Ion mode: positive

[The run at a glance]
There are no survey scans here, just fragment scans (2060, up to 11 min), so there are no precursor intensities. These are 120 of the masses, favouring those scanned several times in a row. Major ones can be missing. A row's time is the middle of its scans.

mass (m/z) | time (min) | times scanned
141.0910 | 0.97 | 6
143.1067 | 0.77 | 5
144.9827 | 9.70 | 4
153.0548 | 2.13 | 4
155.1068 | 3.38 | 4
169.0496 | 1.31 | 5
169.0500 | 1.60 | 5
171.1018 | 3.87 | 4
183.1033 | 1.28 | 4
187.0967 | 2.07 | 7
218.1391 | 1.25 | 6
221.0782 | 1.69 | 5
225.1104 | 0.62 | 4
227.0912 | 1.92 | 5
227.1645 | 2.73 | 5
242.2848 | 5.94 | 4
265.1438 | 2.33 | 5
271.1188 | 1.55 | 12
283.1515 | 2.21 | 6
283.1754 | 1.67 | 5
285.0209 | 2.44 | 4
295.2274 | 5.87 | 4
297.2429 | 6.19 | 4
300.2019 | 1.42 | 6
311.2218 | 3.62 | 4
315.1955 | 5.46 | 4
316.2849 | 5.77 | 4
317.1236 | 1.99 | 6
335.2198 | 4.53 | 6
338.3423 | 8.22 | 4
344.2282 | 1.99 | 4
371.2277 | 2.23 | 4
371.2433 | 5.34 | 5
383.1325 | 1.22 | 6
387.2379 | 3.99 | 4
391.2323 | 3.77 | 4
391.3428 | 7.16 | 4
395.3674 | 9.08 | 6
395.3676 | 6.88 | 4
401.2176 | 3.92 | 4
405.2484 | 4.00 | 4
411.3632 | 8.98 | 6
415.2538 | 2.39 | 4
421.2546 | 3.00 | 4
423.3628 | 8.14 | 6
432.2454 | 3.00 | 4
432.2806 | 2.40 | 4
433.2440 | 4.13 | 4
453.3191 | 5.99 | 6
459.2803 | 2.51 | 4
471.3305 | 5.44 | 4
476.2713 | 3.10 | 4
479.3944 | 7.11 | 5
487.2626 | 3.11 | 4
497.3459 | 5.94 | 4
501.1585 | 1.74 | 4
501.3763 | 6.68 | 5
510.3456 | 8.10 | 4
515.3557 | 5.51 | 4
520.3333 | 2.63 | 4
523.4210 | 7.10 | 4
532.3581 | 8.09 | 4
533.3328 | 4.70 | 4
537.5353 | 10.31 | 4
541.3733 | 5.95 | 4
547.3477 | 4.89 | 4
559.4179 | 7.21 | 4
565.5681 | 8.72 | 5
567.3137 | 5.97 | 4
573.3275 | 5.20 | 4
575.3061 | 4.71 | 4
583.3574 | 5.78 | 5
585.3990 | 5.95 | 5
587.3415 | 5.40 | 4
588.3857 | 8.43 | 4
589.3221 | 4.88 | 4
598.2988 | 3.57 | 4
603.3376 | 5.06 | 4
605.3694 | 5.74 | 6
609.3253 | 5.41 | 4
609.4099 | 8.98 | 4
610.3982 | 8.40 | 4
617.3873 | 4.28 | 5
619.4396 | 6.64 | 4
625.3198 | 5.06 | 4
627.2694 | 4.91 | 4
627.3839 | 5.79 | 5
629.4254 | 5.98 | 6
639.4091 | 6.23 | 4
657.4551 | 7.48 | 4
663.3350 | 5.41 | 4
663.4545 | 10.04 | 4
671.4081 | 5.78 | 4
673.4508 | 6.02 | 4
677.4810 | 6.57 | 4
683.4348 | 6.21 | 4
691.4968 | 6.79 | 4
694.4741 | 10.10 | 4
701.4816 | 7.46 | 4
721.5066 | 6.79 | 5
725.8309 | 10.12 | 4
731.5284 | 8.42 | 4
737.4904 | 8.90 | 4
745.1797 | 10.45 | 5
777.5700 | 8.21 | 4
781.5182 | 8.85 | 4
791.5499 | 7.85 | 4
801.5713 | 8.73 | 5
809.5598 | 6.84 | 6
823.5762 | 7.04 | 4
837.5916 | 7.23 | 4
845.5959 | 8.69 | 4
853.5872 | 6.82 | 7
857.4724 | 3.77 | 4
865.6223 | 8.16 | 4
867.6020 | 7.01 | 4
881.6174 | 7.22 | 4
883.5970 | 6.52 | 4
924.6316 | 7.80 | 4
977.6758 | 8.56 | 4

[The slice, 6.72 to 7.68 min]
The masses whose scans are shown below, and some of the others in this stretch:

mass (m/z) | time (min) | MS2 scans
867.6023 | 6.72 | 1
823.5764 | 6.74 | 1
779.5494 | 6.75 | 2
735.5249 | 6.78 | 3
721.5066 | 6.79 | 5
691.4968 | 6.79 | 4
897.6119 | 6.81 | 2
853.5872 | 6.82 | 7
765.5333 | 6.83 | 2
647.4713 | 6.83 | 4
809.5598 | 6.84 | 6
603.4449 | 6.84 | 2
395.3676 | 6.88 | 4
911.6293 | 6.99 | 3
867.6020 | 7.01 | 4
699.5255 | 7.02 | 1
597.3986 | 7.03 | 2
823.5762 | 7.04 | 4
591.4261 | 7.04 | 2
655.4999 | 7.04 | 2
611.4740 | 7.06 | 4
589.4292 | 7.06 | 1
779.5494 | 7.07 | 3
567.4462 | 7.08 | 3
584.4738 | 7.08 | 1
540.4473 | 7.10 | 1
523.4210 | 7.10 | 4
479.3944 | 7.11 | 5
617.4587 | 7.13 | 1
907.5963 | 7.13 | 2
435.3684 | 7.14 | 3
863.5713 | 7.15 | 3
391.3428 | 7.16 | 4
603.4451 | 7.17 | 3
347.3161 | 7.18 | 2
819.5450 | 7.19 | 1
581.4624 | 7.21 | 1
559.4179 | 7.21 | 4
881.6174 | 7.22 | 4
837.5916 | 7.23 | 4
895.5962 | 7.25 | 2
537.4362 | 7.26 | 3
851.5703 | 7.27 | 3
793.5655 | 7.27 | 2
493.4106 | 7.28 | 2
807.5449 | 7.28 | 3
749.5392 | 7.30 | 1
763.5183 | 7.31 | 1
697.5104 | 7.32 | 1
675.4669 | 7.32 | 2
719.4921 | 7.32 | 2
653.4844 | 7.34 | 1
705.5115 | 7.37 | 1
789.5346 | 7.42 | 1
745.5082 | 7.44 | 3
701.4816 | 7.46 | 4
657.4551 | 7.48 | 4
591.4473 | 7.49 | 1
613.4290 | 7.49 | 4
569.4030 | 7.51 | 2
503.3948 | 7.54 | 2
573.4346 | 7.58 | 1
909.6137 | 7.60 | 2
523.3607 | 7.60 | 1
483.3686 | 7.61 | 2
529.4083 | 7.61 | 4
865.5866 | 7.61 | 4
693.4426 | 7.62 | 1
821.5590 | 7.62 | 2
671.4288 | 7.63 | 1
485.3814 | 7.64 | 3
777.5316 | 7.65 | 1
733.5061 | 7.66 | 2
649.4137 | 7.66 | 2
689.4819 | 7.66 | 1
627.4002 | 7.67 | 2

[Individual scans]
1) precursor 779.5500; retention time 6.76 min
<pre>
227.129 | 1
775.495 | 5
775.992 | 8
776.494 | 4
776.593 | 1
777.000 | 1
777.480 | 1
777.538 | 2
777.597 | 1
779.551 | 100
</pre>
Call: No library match. Formula: undetermined.

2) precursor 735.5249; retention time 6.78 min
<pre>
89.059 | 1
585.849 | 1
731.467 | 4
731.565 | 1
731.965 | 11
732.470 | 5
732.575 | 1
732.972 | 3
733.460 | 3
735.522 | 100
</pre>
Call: Best ion formula, uncertain: C37H76NaO12+. Another ion of the same compound would help confirm this.

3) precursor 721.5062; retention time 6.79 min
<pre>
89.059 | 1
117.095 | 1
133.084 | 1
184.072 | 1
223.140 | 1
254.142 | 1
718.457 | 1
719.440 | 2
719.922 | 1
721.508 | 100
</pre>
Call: Best ion formula, uncertain: C36H74NaO12+. Another ion of the same compound would help confirm this.

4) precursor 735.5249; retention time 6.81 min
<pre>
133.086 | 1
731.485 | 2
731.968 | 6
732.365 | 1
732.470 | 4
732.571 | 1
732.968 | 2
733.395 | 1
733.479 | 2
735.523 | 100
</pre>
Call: Best ion formula, uncertain: C37H76NaO12+. Another ion of the same compound would help confirm this.

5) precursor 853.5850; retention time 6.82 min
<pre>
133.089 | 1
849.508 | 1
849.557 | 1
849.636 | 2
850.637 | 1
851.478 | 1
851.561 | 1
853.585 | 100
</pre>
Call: Best ion formula, uncertain: C42H86NaO15+. Another ion of the same compound would help confirm this.

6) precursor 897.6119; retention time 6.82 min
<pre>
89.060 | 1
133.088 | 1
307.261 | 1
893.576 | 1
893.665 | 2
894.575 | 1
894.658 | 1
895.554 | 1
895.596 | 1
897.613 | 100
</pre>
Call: Best ion formula, uncertain: C44H90NaO16+. Another ion of the same compound would help confirm this.

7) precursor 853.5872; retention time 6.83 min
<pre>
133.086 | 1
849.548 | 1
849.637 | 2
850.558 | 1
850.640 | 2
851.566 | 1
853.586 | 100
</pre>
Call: Best ion formula, uncertain: C42H86NaO15+. Another ion of the same compound would help confirm this.

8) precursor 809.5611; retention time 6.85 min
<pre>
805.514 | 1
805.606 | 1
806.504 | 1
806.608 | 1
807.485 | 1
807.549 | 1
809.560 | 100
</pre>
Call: Best ion formula, uncertain: C43H83KN2O7P+. Another ion of the same compound would help confirm this.

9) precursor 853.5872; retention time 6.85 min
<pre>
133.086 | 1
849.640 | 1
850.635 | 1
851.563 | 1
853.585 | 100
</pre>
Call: Best ion formula, uncertain: C42H86NaO15+. Another ion of the same compound would help confirm this.

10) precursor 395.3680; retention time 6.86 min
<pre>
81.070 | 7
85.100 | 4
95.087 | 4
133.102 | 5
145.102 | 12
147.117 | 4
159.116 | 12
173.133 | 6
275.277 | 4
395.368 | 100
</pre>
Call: Composition C29H47+; not identified further. This scan alone may not settle the call. Confidence 0.93.
Fragment ions:
  m/z 81.070 C6H9+
  m/z 85.100 C6H13+
  m/z 133.102 C10H13+
  m/z 145.102 C11H13+
  m/z 147.117 C11H15+
  m/z 159.116 C12H15+
  m/z 173.133 C13H17+
  m/z 395.368 precursor

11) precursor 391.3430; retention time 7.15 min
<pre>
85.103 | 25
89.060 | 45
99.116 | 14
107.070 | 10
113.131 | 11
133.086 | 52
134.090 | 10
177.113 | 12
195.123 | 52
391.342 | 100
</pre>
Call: Ion C22H47O5+, likely [M+H]+ of C22H46O5; structure open. This scan alone may not settle the call. Confidence 0.76.
Possible structures for C22H46O5 [M+H]+ (probability):
  2-[2-[2-(2-tetradecoxyethoxy)ethoxy]ethoxy]ethanol, CCCCCCCCCCCCCCOCCOCCOCCOCCO (0.30)
  1-[2-[2-[2-(2-hexoxyethoxy)ethoxy]ethoxy]ethoxy]octane, CCCCCCCCOCCOCCOCCOCCOCCCCCC (0.06)
  2-[2-[2-(2-tetradecan-6-yloxyethoxy)ethoxy]ethoxy]ethanol, CCCCCCCCC(CCCCC)OCCOCCOCCOCCO (0.05)
  1-[2-[2-[2-(2-heptoxyethoxy)ethoxy]ethoxy]ethoxy]heptane, CCCCCCCOCCOCCOCCOCCOCCCCCCC (0.04)
  3-[2-[2-(2-tridecoxyethoxy)ethoxy]ethoxy]propan-1-ol, CCCCCCCCCCCCCOCCOCCOCCOCCCO (0.04)
  not listed (0.51)
Fragment ions:
  m/z 99.116 C7H15+
  m/z 107.070 C4H11O3+
  m/z 195.123 C8H19O5+
  m/z 391.342 precursor

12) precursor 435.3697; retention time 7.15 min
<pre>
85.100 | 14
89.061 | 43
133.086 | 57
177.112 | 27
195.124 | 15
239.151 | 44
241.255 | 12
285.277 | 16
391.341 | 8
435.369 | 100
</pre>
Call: Composition C24H51O6+; not identified further. This scan alone may not settle the call.

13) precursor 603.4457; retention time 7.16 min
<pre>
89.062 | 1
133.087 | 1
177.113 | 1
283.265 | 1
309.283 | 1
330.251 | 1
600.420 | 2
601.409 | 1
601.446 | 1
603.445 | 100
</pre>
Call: Best ion formula, uncertain: C31H64NaO9+. Another ion of the same compound would help confirm this.

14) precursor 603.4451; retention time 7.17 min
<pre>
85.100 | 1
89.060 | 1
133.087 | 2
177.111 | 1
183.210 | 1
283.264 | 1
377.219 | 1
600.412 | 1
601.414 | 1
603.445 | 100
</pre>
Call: Best ion formula, uncertain: C31H64NaO9+. Another ion of the same compound would help confirm this. Confidence 0.76.
Fragment ions:
  m/z 183.210 C13H27+
  m/z 283.264 C18H35O2+
  m/z 603.445 precursor

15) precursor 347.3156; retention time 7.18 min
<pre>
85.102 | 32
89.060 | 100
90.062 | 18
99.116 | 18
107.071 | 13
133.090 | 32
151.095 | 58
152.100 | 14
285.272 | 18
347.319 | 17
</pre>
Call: Composition C20H43O4+; not identified further. This scan alone may not settle the call.

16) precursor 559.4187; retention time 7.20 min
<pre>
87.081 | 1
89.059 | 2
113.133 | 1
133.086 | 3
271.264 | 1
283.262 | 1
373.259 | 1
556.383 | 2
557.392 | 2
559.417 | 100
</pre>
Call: Ion C29H60NaO8+, likely [M+Na]+ of C29H60O8; structure open. This scan alone may not settle the call. Confidence 0.71.
Possible structures for C29H60O8 [M+Na]+ (probability):
  CCCCCCCCCCCCCCCOCCOCCOCCOCCOCCOCCOCCO (0.08)
  CCCCCCCCCCCCOCCOCCOCCOCCOCCCCCOCCOCCO (0.06)
  not listed (0.86)
Fragment ions:
  m/z 87.081 C5H11O+
  m/z 113.133 C8H17+
  m/z 271.264 C17H35O2+
  m/z 559.417 precursor

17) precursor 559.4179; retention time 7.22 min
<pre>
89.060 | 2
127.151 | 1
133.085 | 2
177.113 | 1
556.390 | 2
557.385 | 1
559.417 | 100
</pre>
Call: Ion C29H60NaO8+, likely [M+Na]+ of C29H60O8; structure open. This scan alone may not settle the call. Confidence 0.71.
Possible structures for C29H60O8 [M+Na]+ (probability):
  CCCCCCCCCCCCCCCOCCOCCOCCOCCOCCOCCOCCO (0.08)
  CCCCCCCCCCCCOCCOCCOCCOCCOCCCCCOCCOCCO (0.06)
  not listed (0.86)

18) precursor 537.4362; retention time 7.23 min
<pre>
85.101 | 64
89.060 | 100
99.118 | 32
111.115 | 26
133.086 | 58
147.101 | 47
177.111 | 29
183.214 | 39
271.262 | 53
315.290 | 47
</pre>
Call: Elutes with scan 16, and the two masses fit one molecule, C29H60O8, as [M+Na]+ there and [M+H]+ here. So this ion is probably C29H61O8+.
Possible structures for C29H60O8 [M+H]+ (probability):
  CCCCCCCCCCCCCOCC(C)OCC(C)OCCOCCOCCOCCOCCO (0.11)
  not listed (0.89)
Fragment ions:
  m/z 85.101 C6H13+
  m/z 147.101 C7H15O3+
  m/z 271.262 C17H35O2+
  m/z 315.290 C19H39O3+

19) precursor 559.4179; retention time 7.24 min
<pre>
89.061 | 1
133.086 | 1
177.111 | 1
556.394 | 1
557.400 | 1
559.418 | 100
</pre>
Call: Best ion formula, uncertain: C29H60NaO8+. This scan alone may not settle the call.

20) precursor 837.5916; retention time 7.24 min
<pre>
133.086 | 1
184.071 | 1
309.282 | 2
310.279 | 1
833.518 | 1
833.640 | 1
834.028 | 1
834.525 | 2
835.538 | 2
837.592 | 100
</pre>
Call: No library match. Formula: undetermined. Small ions: 133.086 C6H13O3+.

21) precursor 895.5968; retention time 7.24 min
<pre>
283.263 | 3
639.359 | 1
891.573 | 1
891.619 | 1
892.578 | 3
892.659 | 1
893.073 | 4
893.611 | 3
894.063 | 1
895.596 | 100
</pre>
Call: Best ion formula, uncertain: C44H88NaO16+. Another ion of the same compound would help confirm this.

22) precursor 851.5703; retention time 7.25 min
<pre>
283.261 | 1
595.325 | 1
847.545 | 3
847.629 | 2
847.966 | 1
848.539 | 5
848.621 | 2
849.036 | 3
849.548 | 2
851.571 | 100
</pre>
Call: Best ion formula, uncertain: C42H84NaO15+. Another ion of the same compound would help confirm this.

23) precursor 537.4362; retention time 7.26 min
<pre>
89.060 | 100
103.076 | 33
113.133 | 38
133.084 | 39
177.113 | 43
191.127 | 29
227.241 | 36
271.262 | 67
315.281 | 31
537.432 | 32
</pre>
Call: Elutes with scan 16, and the two masses fit one molecule, C29H60O8, as [M+Na]+ there and [M+H]+ here. So this ion is probably C29H61O8+.

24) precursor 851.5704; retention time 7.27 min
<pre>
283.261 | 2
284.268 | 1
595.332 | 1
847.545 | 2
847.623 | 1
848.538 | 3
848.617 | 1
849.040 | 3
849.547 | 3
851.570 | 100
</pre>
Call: Best ion formula, uncertain: C42H84NaO15+. Another ion of the same compound would help confirm this.

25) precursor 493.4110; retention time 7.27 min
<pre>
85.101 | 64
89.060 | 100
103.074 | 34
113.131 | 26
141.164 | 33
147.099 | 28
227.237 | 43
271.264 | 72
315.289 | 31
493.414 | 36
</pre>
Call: Best ion formula, uncertain: C27H57O7+. This scan alone may not settle the call.

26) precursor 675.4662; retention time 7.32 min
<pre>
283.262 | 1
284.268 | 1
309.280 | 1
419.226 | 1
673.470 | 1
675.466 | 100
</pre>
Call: Best ion formula, uncertain: C34H68NaO11+. This scan alone may not settle the call.

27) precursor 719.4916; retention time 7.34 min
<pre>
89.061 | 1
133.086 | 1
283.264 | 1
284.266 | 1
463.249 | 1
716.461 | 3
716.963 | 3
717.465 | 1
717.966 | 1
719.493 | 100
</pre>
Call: Best ion formula, uncertain: C36H72NaO12+.

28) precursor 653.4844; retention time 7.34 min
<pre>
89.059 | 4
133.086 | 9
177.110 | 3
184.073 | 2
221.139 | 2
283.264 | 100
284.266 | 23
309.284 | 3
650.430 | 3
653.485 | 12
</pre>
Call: Best ion formula, uncertain: C34H69O11+. This scan alone may not settle the call. Confidence 0.78.
Possible structures for C34H68O11 [M+H]+ (probability):
  CCCCCCCCCCCCCCCC(=O)OCCOCCOCCOCCOCCOCCOCCOCCOCCO (0.10)
  not listed (0.90)
Fragment ions:
  m/z 133.086 C6H13O3+
  m/z 283.264 C18H35O2+
  m/z 653.485 precursor

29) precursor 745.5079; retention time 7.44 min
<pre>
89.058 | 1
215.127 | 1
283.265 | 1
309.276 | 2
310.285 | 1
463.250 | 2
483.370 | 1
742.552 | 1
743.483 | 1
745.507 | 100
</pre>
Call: Best ion formula, uncertain: C38H74NaO12+.

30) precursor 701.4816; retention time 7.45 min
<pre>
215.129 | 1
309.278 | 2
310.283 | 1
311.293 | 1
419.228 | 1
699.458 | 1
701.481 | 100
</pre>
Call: Tentatively CCCCCCCCC=CCCCCCCCC(=O)OCCOCCOCCOCCOCCOCCOCCOCCOCCO or a related isomer (C36H70O11, [M+Na]+). Confidence 0.64.
Fragment ions:
  m/z 215.129 C11H19O4+
  m/z 419.228 C20H35O9+
  m/z 701.481 precursor

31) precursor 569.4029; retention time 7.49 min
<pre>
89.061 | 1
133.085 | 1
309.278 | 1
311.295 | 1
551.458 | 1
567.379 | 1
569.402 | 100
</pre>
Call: Best ion formula, uncertain: C30H58NaO8+. This scan alone may not settle the call. Confidence 0.82.
Possible structures for C30H58O8 [M+Na]+ (probability):
  CCCCCCCCC=CCCCCCCCC(=O)OCCOCCOCCOCCOCCOCCO (0.26)
  not listed (0.74)
Fragment ions:
  m/z 309.278 C20H37O2+
  m/z 311.295 C20H39O2+
  m/z 569.402 precursor

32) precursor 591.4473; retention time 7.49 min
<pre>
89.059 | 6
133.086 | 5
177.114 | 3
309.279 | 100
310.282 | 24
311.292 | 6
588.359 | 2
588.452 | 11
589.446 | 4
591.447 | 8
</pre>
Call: Ion C32H63O9+, likely [M+H]+ of C32H62O9; structure open. Confidence 0.84.
Possible structures for C32H62O9 [M+H]+ (probability):
  CCCCCCCCC=CCCCCCCCC(=O)OCCOCCOCCOCCOCCOCCOCCO (in silico) (0.18)
  not listed (0.82)
Fragment ions:
  m/z 309.279 C20H37O2+
  m/z 591.447 precursor

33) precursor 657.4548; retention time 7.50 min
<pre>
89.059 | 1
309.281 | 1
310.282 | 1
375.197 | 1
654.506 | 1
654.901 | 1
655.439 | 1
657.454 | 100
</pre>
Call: Best ion formula, uncertain: C34H66NaO10+. This scan alone may not settle the call.

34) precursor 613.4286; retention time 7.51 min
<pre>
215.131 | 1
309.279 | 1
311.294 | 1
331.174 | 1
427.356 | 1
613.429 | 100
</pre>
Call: Elutes with scan 32, and the two masses fit one molecule, C32H62O9, as [M+H]+ there and [M+Na]+ here. So this ion is probably C32H62NaO9+.
Fragment ions:
  m/z 309.279 C20H37O2+
  m/z 311.294 C20H39O2+
  m/z 427.356 C29H47O2+
  m/z 613.429 precursor

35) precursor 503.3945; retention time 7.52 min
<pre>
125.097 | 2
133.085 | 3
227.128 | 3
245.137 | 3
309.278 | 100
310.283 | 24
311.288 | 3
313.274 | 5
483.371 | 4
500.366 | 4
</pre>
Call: Ion C28H55O7+, likely [M+H]+ of C28H54O7; structure open. Another ion of the same compound would help confirm this. Confidence 0.85.
Fragment ions:
  m/z 309.278 C20H37O2+
  m/z 313.274 C19H37O3+

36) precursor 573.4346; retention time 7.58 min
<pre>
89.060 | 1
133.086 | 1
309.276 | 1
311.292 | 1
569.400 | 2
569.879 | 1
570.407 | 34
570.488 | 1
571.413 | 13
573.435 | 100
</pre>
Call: Best ion formula, uncertain: C32H61O8+. This scan alone may not settle the call.

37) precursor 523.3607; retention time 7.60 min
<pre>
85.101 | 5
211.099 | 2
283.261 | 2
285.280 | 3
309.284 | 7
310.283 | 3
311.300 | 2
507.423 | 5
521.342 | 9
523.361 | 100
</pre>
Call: Best ion formula, uncertain: C28H52NaO7+. This scan alone may not settle the call.

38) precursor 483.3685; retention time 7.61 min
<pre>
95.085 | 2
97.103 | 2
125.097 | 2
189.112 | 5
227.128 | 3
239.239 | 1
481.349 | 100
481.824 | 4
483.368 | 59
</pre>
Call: Best ion formula, uncertain: C28H51O6+. This scan alone may not settle the call.

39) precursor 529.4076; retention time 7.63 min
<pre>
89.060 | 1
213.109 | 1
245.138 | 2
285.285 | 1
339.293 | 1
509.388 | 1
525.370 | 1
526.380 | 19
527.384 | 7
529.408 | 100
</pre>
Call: Best ion formula, uncertain: C28H58NaO7+. Another ion of the same compound would help confirm this.

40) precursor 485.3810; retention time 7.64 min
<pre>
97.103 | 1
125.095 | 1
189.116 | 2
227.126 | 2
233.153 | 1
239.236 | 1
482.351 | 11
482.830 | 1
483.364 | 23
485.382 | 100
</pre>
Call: Best ion formula, uncertain: C26H54NaO6+. This scan alone may not settle the call.

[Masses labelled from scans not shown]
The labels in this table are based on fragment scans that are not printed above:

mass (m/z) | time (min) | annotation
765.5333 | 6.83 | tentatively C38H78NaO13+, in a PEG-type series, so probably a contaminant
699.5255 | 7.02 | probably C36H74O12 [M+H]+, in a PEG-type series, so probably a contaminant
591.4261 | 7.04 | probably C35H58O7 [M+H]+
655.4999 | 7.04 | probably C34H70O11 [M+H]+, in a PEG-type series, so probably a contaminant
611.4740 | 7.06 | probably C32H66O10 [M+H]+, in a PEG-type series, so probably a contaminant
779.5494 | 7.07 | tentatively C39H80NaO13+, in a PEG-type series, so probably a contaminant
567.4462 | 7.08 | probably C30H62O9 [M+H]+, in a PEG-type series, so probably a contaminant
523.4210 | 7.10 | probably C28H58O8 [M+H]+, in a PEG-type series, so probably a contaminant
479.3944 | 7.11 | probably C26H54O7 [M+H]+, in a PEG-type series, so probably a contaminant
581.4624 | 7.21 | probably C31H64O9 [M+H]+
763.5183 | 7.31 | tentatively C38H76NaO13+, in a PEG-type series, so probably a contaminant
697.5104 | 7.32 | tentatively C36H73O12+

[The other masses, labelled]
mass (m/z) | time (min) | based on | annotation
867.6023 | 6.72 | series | probably a PEG-type polymer or detergent, one of a series 44.026 Da apart in neutral mass
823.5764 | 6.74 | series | probably a PEG-type polymer or detergent, one of a series 44.026 Da apart in neutral mass
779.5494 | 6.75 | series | probably a PEG-type polymer or detergent, one of a series 44.026 Da apart in neutral mass
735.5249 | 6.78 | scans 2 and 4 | tentatively C37H76NaO12+, in a PEG-type series, so probably a contaminant
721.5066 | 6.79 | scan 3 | tentatively C36H74NaO12+, in a PEG-type series, so probably a contaminant
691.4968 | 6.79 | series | probably a PEG-type polymer or detergent, one of a series 44.026 Da apart in neutral mass
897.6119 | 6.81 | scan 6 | tentatively C44H90NaO16+, in a PEG-type series, so probably a contaminant
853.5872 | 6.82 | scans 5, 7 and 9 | tentatively C42H86NaO15+, in a PEG-type series, so probably a contaminant
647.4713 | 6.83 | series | probably a PEG-type polymer or detergent, one of a series 44.026 Da apart in neutral mass
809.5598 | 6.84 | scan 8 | tentatively C43H83KN2O7P+
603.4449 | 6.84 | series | probably a PEG-type polymer or detergent, one of a series 44.026 Da apart in neutral mass
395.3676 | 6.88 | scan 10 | probably C29H47+
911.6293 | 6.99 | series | probably a PEG-type polymer or detergent, one of a series 44.026 Da apart in neutral mass
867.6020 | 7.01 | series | probably a PEG-type polymer or detergent, one of a series 44.026 Da apart in neutral mass
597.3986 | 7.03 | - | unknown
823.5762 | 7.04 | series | probably a PEG-type polymer or detergent, one of a series 44.026 Da apart in neutral mass
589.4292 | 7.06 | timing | probably [M+Na]+ of the molecule that gives 567.4462 (C30H62O9), in a PEG-type series, so probably a contaminant
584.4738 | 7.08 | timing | probably [M+NH4]+ of the molecule that gives 567.4462 (C30H62O9), in a PEG-type series, so probably a contaminant
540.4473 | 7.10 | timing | probably [M+NH4]+ of the molecule that gives 523.4210 (C28H58O8), in a PEG-type series, so probably a contaminant
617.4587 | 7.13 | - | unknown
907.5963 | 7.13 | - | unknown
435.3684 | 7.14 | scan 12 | probably C24H51O6+, in a PEG-type series, so probably a contaminant
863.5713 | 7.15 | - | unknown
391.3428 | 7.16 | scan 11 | probably C22H46O5 [M+H]+, in a PEG-type series, so probably a contaminant
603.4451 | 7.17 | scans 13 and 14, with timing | probably [M+Na]+ of the molecule that gives 581.4624 (C31H64O9)
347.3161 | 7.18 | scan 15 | probably C20H43O4+, in a PEG-type series, so probably a contaminant
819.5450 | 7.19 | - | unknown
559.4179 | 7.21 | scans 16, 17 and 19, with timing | probably [M+Na]+ of the molecule that gives 537.4362 (C29H60O8)
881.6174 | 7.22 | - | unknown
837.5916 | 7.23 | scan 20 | unknown
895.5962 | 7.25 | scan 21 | tentatively C44H88NaO16+, in a PEG-type series, so probably a contaminant
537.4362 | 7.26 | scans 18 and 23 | probably C29H60O8 [M+H]+
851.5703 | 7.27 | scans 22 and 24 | tentatively C42H84NaO15+, in a PEG-type series, so probably a contaminant
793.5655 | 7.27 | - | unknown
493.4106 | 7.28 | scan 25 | tentatively C27H57O7+
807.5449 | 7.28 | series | probably a PEG-type polymer or detergent, one of a series 44.026 Da apart in neutral mass
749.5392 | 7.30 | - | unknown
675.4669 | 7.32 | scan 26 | tentatively C34H68NaO11+, in a PEG-type series, so probably a contaminant
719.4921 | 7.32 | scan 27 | tentatively C36H72NaO12+, in a PEG-type series, so probably a contaminant
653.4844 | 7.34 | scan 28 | tentatively C34H69O11+
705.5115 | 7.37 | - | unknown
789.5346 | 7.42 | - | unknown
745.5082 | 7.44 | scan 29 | tentatively C38H74NaO12+
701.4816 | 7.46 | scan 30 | tentatively CCCCCCCCC=CCCCCCCCC(=O)OCCOCCOCCOCCOCCOCCOCCOCCOCCO or an isomer, C36H70O11 [M+Na]+, usually a lab contaminant
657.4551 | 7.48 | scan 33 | tentatively C34H66NaO10+
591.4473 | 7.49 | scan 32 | probably C32H62O9 [M+H]+
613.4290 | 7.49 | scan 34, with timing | probably [M+Na]+ of the molecule that gives 591.4473 (C32H62O9)
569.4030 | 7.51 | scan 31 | tentatively C30H58NaO8+
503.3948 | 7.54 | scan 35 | probably C28H54O7 [M+H]+
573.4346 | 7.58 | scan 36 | tentatively C32H61O8+
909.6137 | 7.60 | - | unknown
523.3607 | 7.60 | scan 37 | tentatively C28H52NaO7+
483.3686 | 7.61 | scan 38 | tentatively C28H51O6+
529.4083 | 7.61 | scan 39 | tentatively C28H58NaO7+
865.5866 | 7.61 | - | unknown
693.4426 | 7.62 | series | probably a PEG-type polymer or detergent, one of a series 44.026 Da apart in neutral mass
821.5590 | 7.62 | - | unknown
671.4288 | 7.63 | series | probably a PEG-type polymer or detergent, one of a series 44.026 Da apart in neutral mass
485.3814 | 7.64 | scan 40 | tentatively C26H54NaO6+
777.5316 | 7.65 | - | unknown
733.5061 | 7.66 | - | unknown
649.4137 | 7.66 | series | probably a PEG-type polymer or detergent, one of a series 44.026 Da apart in neutral mass
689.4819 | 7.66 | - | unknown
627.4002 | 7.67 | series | probably a PEG-type polymer or detergent, one of a series 44.026 Da apart in neutral mass

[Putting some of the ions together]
- At 7.08 min, 3 masses probably come from one molecule, C30H62O9, in a PEG-type series, so probably a contaminant: 567.4462 [M+H]+, 589.4292 [M+Na]+ and 584.4738 [M+NH4]+.
- At 7.10 min, 2 masses probably come from one molecule, C28H58O8, in a PEG-type series, so probably a contaminant: 523.4210 [M+H]+ and 540.4473 [M+NH4]+.
- At 7.21 min, 2 masses probably come from one molecule, C31H64O9: 581.4624 [M+H]+ and 603.4451 [M+Na]+.
- At 7.26 min, 2 masses probably come from one molecule, C29H60O8: 537.4362 [M+H]+ and 559.4179 [M+Na]+.
- At 7.49 min, 2 masses probably come from one molecule, C32H62O9: 591.4473 [M+H]+ and 613.4290 [M+Na]+.